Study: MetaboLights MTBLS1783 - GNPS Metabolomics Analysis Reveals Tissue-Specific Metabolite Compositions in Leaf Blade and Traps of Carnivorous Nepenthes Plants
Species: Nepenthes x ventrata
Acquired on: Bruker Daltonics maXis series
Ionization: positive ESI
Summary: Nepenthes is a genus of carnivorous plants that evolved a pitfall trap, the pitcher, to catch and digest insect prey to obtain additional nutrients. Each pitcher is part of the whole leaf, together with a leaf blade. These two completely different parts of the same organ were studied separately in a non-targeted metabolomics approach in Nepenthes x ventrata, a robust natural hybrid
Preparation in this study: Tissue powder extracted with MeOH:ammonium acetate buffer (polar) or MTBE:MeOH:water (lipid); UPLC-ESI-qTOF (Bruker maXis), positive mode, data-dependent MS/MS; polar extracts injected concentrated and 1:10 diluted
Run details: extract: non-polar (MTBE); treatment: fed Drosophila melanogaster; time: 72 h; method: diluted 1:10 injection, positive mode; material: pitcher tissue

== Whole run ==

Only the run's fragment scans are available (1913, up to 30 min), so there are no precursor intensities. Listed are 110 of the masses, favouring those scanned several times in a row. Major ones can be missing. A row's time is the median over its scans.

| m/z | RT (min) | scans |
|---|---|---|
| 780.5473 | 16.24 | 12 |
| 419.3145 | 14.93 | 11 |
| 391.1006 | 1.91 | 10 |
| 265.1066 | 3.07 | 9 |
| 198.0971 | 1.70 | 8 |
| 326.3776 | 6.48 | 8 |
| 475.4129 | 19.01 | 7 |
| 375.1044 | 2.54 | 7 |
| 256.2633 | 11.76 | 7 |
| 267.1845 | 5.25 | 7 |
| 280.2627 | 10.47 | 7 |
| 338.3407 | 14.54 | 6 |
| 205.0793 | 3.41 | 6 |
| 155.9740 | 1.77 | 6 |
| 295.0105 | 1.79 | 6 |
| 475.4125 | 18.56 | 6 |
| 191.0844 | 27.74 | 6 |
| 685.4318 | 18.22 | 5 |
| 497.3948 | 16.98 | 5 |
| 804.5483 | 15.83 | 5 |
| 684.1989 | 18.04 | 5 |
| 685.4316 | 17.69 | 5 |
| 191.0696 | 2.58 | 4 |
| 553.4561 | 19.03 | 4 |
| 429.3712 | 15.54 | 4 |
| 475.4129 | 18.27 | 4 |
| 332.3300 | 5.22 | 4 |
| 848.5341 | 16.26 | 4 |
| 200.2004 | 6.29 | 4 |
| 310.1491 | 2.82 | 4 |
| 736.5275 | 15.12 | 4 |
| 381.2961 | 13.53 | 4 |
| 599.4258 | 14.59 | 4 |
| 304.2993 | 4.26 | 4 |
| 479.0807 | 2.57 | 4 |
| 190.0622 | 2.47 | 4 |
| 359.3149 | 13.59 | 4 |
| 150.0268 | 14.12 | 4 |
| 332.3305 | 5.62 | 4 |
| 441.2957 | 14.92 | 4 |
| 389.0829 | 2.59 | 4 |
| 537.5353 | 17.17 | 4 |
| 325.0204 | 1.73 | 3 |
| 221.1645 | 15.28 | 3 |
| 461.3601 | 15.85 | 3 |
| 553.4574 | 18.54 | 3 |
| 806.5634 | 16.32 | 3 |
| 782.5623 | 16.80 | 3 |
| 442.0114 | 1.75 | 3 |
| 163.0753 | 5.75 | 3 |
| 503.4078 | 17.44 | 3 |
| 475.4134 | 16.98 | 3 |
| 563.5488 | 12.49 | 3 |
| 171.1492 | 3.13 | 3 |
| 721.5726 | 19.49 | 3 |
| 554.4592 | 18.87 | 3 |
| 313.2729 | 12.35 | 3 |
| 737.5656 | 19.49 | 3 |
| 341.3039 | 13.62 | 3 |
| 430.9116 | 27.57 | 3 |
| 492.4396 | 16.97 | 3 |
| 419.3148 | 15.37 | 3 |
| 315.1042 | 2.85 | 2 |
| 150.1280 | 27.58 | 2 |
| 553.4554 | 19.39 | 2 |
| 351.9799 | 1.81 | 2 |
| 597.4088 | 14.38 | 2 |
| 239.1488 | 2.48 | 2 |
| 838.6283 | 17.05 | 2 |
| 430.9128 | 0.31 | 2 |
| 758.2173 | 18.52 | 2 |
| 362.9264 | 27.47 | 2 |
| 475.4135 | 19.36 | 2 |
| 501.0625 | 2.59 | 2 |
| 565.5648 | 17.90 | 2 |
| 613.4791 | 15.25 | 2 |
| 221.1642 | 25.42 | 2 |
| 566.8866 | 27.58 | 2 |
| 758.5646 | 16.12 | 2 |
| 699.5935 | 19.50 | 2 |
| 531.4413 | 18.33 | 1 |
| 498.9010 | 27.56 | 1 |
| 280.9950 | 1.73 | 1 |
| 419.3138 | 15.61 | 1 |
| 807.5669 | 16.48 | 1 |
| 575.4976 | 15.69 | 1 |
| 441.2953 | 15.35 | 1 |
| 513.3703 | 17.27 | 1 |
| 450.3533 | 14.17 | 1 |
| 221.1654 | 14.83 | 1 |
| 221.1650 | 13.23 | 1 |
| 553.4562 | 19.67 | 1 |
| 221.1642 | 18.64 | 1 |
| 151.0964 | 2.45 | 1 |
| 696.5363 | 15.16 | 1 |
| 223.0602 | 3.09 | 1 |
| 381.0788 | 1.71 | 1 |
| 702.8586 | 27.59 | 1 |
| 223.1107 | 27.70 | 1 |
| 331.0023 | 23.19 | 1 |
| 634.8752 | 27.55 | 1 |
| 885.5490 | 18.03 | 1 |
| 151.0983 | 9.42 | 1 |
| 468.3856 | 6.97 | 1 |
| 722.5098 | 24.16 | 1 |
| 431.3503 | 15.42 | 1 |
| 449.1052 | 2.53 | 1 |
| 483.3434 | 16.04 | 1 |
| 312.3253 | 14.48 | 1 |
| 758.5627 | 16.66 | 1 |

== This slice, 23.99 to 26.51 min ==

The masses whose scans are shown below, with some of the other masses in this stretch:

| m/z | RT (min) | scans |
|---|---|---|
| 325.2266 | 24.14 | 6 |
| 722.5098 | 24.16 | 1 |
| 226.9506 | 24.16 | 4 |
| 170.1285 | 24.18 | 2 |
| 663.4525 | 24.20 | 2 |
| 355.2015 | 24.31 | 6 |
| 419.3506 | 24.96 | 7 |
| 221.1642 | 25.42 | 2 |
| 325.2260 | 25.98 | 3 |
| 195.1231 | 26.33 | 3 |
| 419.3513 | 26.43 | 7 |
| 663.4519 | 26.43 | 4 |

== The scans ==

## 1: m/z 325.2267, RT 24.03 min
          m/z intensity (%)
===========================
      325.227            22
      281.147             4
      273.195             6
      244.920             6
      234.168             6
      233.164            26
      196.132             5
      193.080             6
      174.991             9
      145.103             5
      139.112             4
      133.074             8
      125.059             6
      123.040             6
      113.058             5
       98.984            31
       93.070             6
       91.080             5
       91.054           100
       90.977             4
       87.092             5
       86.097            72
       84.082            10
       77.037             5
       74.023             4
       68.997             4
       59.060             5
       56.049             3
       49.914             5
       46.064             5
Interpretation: Likely Denatonium, CC[N+](CC)(CC(=O)Nc1c(C)cccc1C)Cc1ccccc1 (C21H29N2O, [M]+). (p = 0.86). Likely class: Carboxylic acids and derivatives.
Fragment ions:
  46.064 C2H8N+
  59.060 C2H7N2+
  86.097 C5H12N+
  87.092 C4H11N2+
  91.054 C7H7+ benzyl/tropylium
  93.070 C7H9+
  139.112 C9H15O+
  233.164 C14H21N2O+ (loss of C7H8)
  273.195 C17H25N2O+ (loss of C4H4)
  325.227 precursor
Chance of each structure for C21H29N2O [M]+:
  Denatonium, CC[N+](CC)(CC(=O)Nc1c(C)cccc1C)Cc1ccccc1 (86%)
  not listed (14%)

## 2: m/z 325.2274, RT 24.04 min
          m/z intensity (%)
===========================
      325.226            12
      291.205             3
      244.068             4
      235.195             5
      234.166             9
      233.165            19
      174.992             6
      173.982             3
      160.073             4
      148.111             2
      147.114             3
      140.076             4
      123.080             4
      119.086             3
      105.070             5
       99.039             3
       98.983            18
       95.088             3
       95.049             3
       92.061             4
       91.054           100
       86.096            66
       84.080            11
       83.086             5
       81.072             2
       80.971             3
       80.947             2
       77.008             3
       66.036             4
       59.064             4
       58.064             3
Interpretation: Likely Denatonium, CC[N+](CC)(CC(=O)Nc1c(C)cccc1C)Cc1ccccc1 (C21H29N2O, [M]+). (p = 0.87).
Fragment ions:
  83.086 C6H11+
  84.080 C5H10N+
  86.096 C5H12N+
  91.054 C7H7+ benzyl/tropylium
  105.070 C8H9+
  123.080 C8H11O+
  233.165 C14H21N2O+ (loss of C7H8)
  325.226 precursor
Chance of each structure for C21H29N2O [M]+:
  Denatonium, CC[N+](CC)(CC(=O)Nc1c(C)cccc1C)Cc1ccccc1 (87%)
  not listed (13%)

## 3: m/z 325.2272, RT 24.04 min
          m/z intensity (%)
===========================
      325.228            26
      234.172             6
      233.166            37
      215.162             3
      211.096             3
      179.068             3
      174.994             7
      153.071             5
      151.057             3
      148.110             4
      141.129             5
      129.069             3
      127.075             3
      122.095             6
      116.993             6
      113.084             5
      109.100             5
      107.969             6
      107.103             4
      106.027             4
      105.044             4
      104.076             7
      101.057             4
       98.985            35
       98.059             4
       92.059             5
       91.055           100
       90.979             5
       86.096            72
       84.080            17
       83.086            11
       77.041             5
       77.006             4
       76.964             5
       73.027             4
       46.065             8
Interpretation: Likely Denatonium, CC[N+](CC)(CC(=O)Nc1c(C)cccc1C)Cc1ccccc1 (C21H29N2O, [M]+). (p = 0.87). Likely class: Carboxylic acids and derivatives.
Fragment ions:
  46.065 C2H8N+
  83.086 C6H11+
  84.080 C5H10N+
  86.096 C5H12N+
  91.055 C7H7+ benzyl/tropylium
  98.059 C5H8NO+
  325.228 precursor
Chance of each structure for C21H29N2O [M]+:
  Denatonium, CC[N+](CC)(CC(=O)Nc1c(C)cccc1C)Cc1ccccc1 (87%)
  not listed (13%)

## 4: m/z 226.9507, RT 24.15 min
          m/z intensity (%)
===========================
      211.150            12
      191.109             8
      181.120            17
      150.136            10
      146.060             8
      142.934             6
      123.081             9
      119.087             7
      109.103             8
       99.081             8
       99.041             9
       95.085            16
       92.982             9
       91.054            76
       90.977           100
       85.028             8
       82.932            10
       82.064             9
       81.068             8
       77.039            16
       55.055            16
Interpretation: Unknown.

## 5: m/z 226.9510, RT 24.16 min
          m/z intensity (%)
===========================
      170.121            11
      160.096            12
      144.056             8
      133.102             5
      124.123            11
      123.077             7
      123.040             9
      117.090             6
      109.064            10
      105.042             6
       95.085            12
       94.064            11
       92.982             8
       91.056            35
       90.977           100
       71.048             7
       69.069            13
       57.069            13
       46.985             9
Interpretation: Unknown.

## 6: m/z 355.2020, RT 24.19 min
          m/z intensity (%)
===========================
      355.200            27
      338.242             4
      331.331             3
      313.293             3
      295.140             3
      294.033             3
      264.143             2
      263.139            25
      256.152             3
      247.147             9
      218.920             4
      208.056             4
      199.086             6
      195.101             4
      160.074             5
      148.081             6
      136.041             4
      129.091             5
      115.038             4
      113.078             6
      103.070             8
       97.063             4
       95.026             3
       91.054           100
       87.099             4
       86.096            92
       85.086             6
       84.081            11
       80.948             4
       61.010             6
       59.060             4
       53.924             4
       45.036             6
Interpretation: Tentative formulas, best first: C21H27N2O3+, score 0.12. Fragments with one fitting formula: 91.054 C7H7+, 86.096 C5H12N+, 84.081 C5H10N+. Often a marker: 91.054 (benzyl or tropylium), 86.096 (leucine or isoleucine immonium); isomers are possible.

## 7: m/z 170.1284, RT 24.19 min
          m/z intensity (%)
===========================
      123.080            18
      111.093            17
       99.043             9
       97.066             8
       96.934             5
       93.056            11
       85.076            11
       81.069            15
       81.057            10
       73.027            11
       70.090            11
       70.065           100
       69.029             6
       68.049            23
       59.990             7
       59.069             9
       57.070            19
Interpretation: Ion formula probably C8H16N3O+. (p = 0.59).
Fragment ions:
  57.070 C4H9+
  68.049 C4H6N+
  70.065 C4H8N+
  81.069 C6H9+ (loss of C2H7N3O)
  85.076 C4H9N2+ (loss of C4H7NO)

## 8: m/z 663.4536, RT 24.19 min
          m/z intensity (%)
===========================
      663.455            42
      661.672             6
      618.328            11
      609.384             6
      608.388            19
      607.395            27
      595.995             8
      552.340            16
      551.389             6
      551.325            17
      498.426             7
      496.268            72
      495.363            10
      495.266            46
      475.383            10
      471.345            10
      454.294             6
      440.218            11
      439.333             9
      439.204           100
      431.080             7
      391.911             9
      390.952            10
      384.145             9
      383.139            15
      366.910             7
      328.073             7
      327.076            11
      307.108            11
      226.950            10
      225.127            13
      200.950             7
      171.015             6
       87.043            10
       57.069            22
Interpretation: Ion formula probably C42H64O4P+. (p = 0.84).
Fragment ions:
  57.069 C4H9+
  225.127 C16H17O+
  307.108 C16H20O4P+
  327.076 C18H16O4P+
  383.139 C22H24O4P+
  439.204 C26H32O4P+
  439.333 C26H48O3P+
  495.266 C30H40O4P+
  495.363 C36H47O+
  551.325 C34H48O4P+
  663.455 precursor
Chance of each structure for C42H63O4P [M+H]+:
  Tris(2,4-di-tert-butylphenyl)phosphate, CC(C)(C)c1ccc(OP(=O)(Oc2ccc(C(C)(C)C)cc2C(C)(C)C)Oc2ccc(C(C)(C)C)cc2C(C)(C)C)c(C(C)(C)C)c1 (19%)
  tris(2,6-ditert-butylphenyl) phosphate, CC(C)(C)c1cccc(C(C)(C)C)c1OP(=O)(Oc1c(C(C)(C)C)cccc1C(C)(C)C)Oc1c(C(C)(C)C)cccc1C(C)(C)C (4%)
  not listed (77%)

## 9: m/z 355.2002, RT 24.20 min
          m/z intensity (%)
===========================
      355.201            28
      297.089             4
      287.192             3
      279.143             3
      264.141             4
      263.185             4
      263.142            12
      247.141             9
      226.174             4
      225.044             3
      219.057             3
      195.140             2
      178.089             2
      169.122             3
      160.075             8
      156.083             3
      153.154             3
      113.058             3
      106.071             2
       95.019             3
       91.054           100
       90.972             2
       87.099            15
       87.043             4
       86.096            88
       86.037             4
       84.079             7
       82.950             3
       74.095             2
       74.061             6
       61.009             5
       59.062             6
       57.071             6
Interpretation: Tentative formulas, best first: C21H27N2O3+, score 0.57. If right, neutral C21H26N2O3, [M+H]+. Under C21H27N2O3+: fragments: 263.142 C19H19O+, 160.075 C10H10NO+, 91.054 C7H7+, 86.096 C5H12N+.

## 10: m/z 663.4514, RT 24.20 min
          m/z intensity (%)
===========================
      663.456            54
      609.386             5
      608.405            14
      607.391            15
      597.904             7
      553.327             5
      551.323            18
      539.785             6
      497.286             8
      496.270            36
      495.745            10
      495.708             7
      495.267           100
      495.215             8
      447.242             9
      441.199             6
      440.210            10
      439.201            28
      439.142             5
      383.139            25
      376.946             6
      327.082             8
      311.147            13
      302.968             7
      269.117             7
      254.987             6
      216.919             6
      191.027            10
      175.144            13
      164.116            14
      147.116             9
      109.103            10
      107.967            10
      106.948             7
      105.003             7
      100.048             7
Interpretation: Likely formula C42H63O4P ([M+H]+, ion C42H64O4P+). (p = 0.80). Likely class: Organic phosphoric acids and derivatives.
Fragment ions:
  147.116 C11H15+
  383.139 C22H24O4P+
  439.201 C26H32O4P+
  440.210 C26H33O4P+•
  495.267 C30H40O4P+
  607.391 C38H56O4P+ (loss of C4H8)
  663.456 precursor
Chance of each structure for C42H63O4P [M+H]+:
  Tris(2,4-di-tert-butylphenyl)phosphate, CC(C)(C)c1ccc(OP(=O)(Oc2ccc(C(C)(C)C)cc2C(C)(C)C)Oc2ccc(C(C)(C)C)cc2C(C)(C)C)c(C(C)(C)C)c1 (15%)
  not listed (85%)

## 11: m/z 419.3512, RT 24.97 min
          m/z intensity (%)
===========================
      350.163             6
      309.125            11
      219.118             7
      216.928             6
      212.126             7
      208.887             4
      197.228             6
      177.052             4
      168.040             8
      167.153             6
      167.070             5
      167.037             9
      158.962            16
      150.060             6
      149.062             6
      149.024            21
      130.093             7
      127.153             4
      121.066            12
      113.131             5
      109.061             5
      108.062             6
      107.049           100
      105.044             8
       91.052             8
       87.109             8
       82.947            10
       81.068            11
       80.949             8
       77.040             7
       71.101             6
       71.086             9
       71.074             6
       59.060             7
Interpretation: Composition C27H47O3+; not identified further. (p = 0.92).
Fragment ions:
  71.086 C5H11+
  107.049 C7H7O+
  167.070 C9H11O3+
Chance of each structure for C27H46O3 [M+H]+:
  octadecyl 3-(4-hydroxyphenyl)propanoate, CCCCCCCCCCCCCCCCCCOC(=O)CCc1ccc(O)cc1 (6%)
  21-(4-hydroxyphenyl)henicosanoic acid, O=C(O)CCCCCCCCCCCCCCCCCCCCc1ccc(O)cc1 (4%)
  not listed (90%)

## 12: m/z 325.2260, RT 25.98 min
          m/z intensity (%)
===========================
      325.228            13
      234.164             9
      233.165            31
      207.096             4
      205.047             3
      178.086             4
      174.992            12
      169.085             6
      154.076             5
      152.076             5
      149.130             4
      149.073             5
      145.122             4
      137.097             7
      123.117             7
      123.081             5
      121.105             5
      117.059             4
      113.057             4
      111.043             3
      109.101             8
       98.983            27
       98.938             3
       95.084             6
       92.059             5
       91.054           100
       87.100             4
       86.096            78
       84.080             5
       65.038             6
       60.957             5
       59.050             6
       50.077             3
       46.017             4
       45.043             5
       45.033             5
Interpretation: Level 3: C21H29N2O | [M]+ | Denatonium or isomer | c1ccccc1C[N+](CC)(CC)CC(=O)Nc1c(C)cccc1C.
Fragment ions:
  84.080 C5H10N+
  86.096 C5H12N+
  91.054 C7H7+
  233.165 C14H21N2O+ (loss of C7H8)
  325.228 precursor

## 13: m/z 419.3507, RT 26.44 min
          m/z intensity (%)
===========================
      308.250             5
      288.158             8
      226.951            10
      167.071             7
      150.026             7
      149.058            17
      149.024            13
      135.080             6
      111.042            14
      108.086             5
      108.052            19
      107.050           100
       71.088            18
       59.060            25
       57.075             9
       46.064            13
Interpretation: Composition C27H47O3+; not identified further. A better scan would help confirm this.

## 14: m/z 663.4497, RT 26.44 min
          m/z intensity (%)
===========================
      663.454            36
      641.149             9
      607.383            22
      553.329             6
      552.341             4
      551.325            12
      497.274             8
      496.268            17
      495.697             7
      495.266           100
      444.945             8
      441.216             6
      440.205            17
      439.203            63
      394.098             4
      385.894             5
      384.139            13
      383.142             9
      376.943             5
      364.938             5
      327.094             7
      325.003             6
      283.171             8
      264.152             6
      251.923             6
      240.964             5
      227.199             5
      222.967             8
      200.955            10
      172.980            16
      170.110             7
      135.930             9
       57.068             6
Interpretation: [M+H]+ of C42H63O4P; a weak lead is Tris(2,4-di-tert-butylphenyl)phosphate, CC(C)(C)c1ccc(OP(=O)(Oc2ccc(C(C)(C)C)cc2C(C)(C)C)Oc2ccc(C(C)(C)C)cc2C(C)(C)C)c(C(C)(C)C)c1 or something close to it. (p = 0.56).
Fragment ions:
  439.203 C26H32O4P+
  495.266 C30H40O4P+
  551.325 C34H48O4P+
  663.454 precursor
Chance of each structure for C42H63O4P [M+H]+:
  Tris(2,4-di-tert-butylphenyl)phosphate, CC(C)(C)c1ccc(OP(=O)(Oc2ccc(C(C)(C)C)cc2C(C)(C)C)Oc2ccc(C(C)(C)C)cc2C(C)(C)C)c(C(C)(C)C)c1 (23%)
  tris(2,6-ditert-butylphenyl) phosphate, CC(C)(C)c1cccc(C(C)(C)C)c1OP(=O)(Oc1c(C(C)(C)C)cccc1C(C)(C)C)Oc1c(C(C)(C)C)cccc1C(C)(C)C (5%)
  tris(2,5-ditert-butylphenyl) phosphate, CC(C)(C)c1ccc(C(C)(C)C)c(OP(=O)(Oc2cc(C(C)(C)C)ccc2C(C)(C)C)Oc2cc(C(C)(C)C)ccc2C(C)(C)C)c1 (3%)
  not listed (69%)

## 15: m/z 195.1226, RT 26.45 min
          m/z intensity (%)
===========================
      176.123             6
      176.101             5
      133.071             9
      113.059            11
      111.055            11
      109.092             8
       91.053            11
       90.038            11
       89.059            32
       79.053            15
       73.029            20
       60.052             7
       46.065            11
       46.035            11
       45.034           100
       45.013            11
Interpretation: Likely formula C8H18O5 ([M+H]+, ion C8H19O5+). (p = 0.82).
Fragment ions:
  45.034 C2H5O+
  73.029 C3H5O2+
  79.053 C6H7+
  89.059 C4H9O2+
  91.053 C7H7+
  113.059 C6H9O2+

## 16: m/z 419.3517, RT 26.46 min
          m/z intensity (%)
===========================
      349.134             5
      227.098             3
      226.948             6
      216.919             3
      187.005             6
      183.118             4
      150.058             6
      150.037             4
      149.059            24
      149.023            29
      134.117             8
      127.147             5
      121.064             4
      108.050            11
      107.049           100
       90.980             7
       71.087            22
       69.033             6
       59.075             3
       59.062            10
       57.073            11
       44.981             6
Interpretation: Likely formula C27H46O3 ([M+H]+, ion C27H47O3+). A better scan would help confirm this. (p = 0.92).
Fragment ions:
  69.033 C4H5O+
  107.049 C7H7O+
  127.147 C9H19+
  149.059 C9H9O2+
Chance of each structure for C27H46O3 [M+H]+:
  octadecyl 3-(4-hydroxyphenyl)propanoate, CCCCCCCCCCCCCCCCCCOC(=O)CCc1ccc(O)cc1 (30%)
  3-(4-octadecoxyphenyl)propanoic acid, CCCCCCCCCCCCCCCCCCOc1ccc(CCC(=O)O)cc1 (3%)
  not listed (67%)

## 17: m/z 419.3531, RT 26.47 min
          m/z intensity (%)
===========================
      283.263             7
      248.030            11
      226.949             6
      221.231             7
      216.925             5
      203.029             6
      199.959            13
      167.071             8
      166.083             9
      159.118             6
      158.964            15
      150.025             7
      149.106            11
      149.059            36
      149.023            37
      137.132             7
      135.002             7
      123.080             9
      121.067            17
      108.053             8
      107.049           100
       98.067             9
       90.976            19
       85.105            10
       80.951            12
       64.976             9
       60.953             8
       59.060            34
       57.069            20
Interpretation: Fragments with one fitting formula: 137.132 C10H17+, 123.080 C8H11O+, 107.049 C7H7O+, 59.060 C2H7N2+, 57.069 C4H9+.

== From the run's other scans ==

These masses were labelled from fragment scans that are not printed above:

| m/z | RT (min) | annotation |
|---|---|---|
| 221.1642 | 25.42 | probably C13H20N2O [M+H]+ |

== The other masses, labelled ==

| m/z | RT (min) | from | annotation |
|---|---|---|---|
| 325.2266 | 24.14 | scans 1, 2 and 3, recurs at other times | likely Denatonium, C21H29N2O [M]+, usually a lab contaminant (perhaps background, or a peak's tail) |
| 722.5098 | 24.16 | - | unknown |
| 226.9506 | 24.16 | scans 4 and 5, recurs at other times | unknown (perhaps background, or a peak's tail) |
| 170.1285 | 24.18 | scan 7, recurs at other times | tentatively C8H16N3O+ (perhaps background, or a peak's tail) |
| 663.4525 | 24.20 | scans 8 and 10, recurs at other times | probably C42H63O4P [M+H]+ (perhaps background, or a peak's tail) |
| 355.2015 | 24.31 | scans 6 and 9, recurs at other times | unknown (perhaps background, or a peak's tail) |
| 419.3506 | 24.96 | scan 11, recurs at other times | C27H47O3+ (perhaps background, or a peak's tail) |
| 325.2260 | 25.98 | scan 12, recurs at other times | tentatively Denatonium or an isomer, C21H29N2O [M]+, usually a lab contaminant (perhaps background, or a peak's tail) |
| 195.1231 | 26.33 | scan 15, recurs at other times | probably C8H18O5 [M+H]+ (perhaps background, or a peak's tail) |
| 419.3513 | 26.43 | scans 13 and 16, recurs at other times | probably C27H46O3 [M+H]+ (perhaps background, or a peak's tail) |
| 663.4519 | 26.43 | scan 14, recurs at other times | tentatively Tris(2,4-di-tert-butylphenyl)phosphate or an isomer, C42H63O4P [M+H]+, usually a lab contaminant (perhaps background, or a peak's tail) |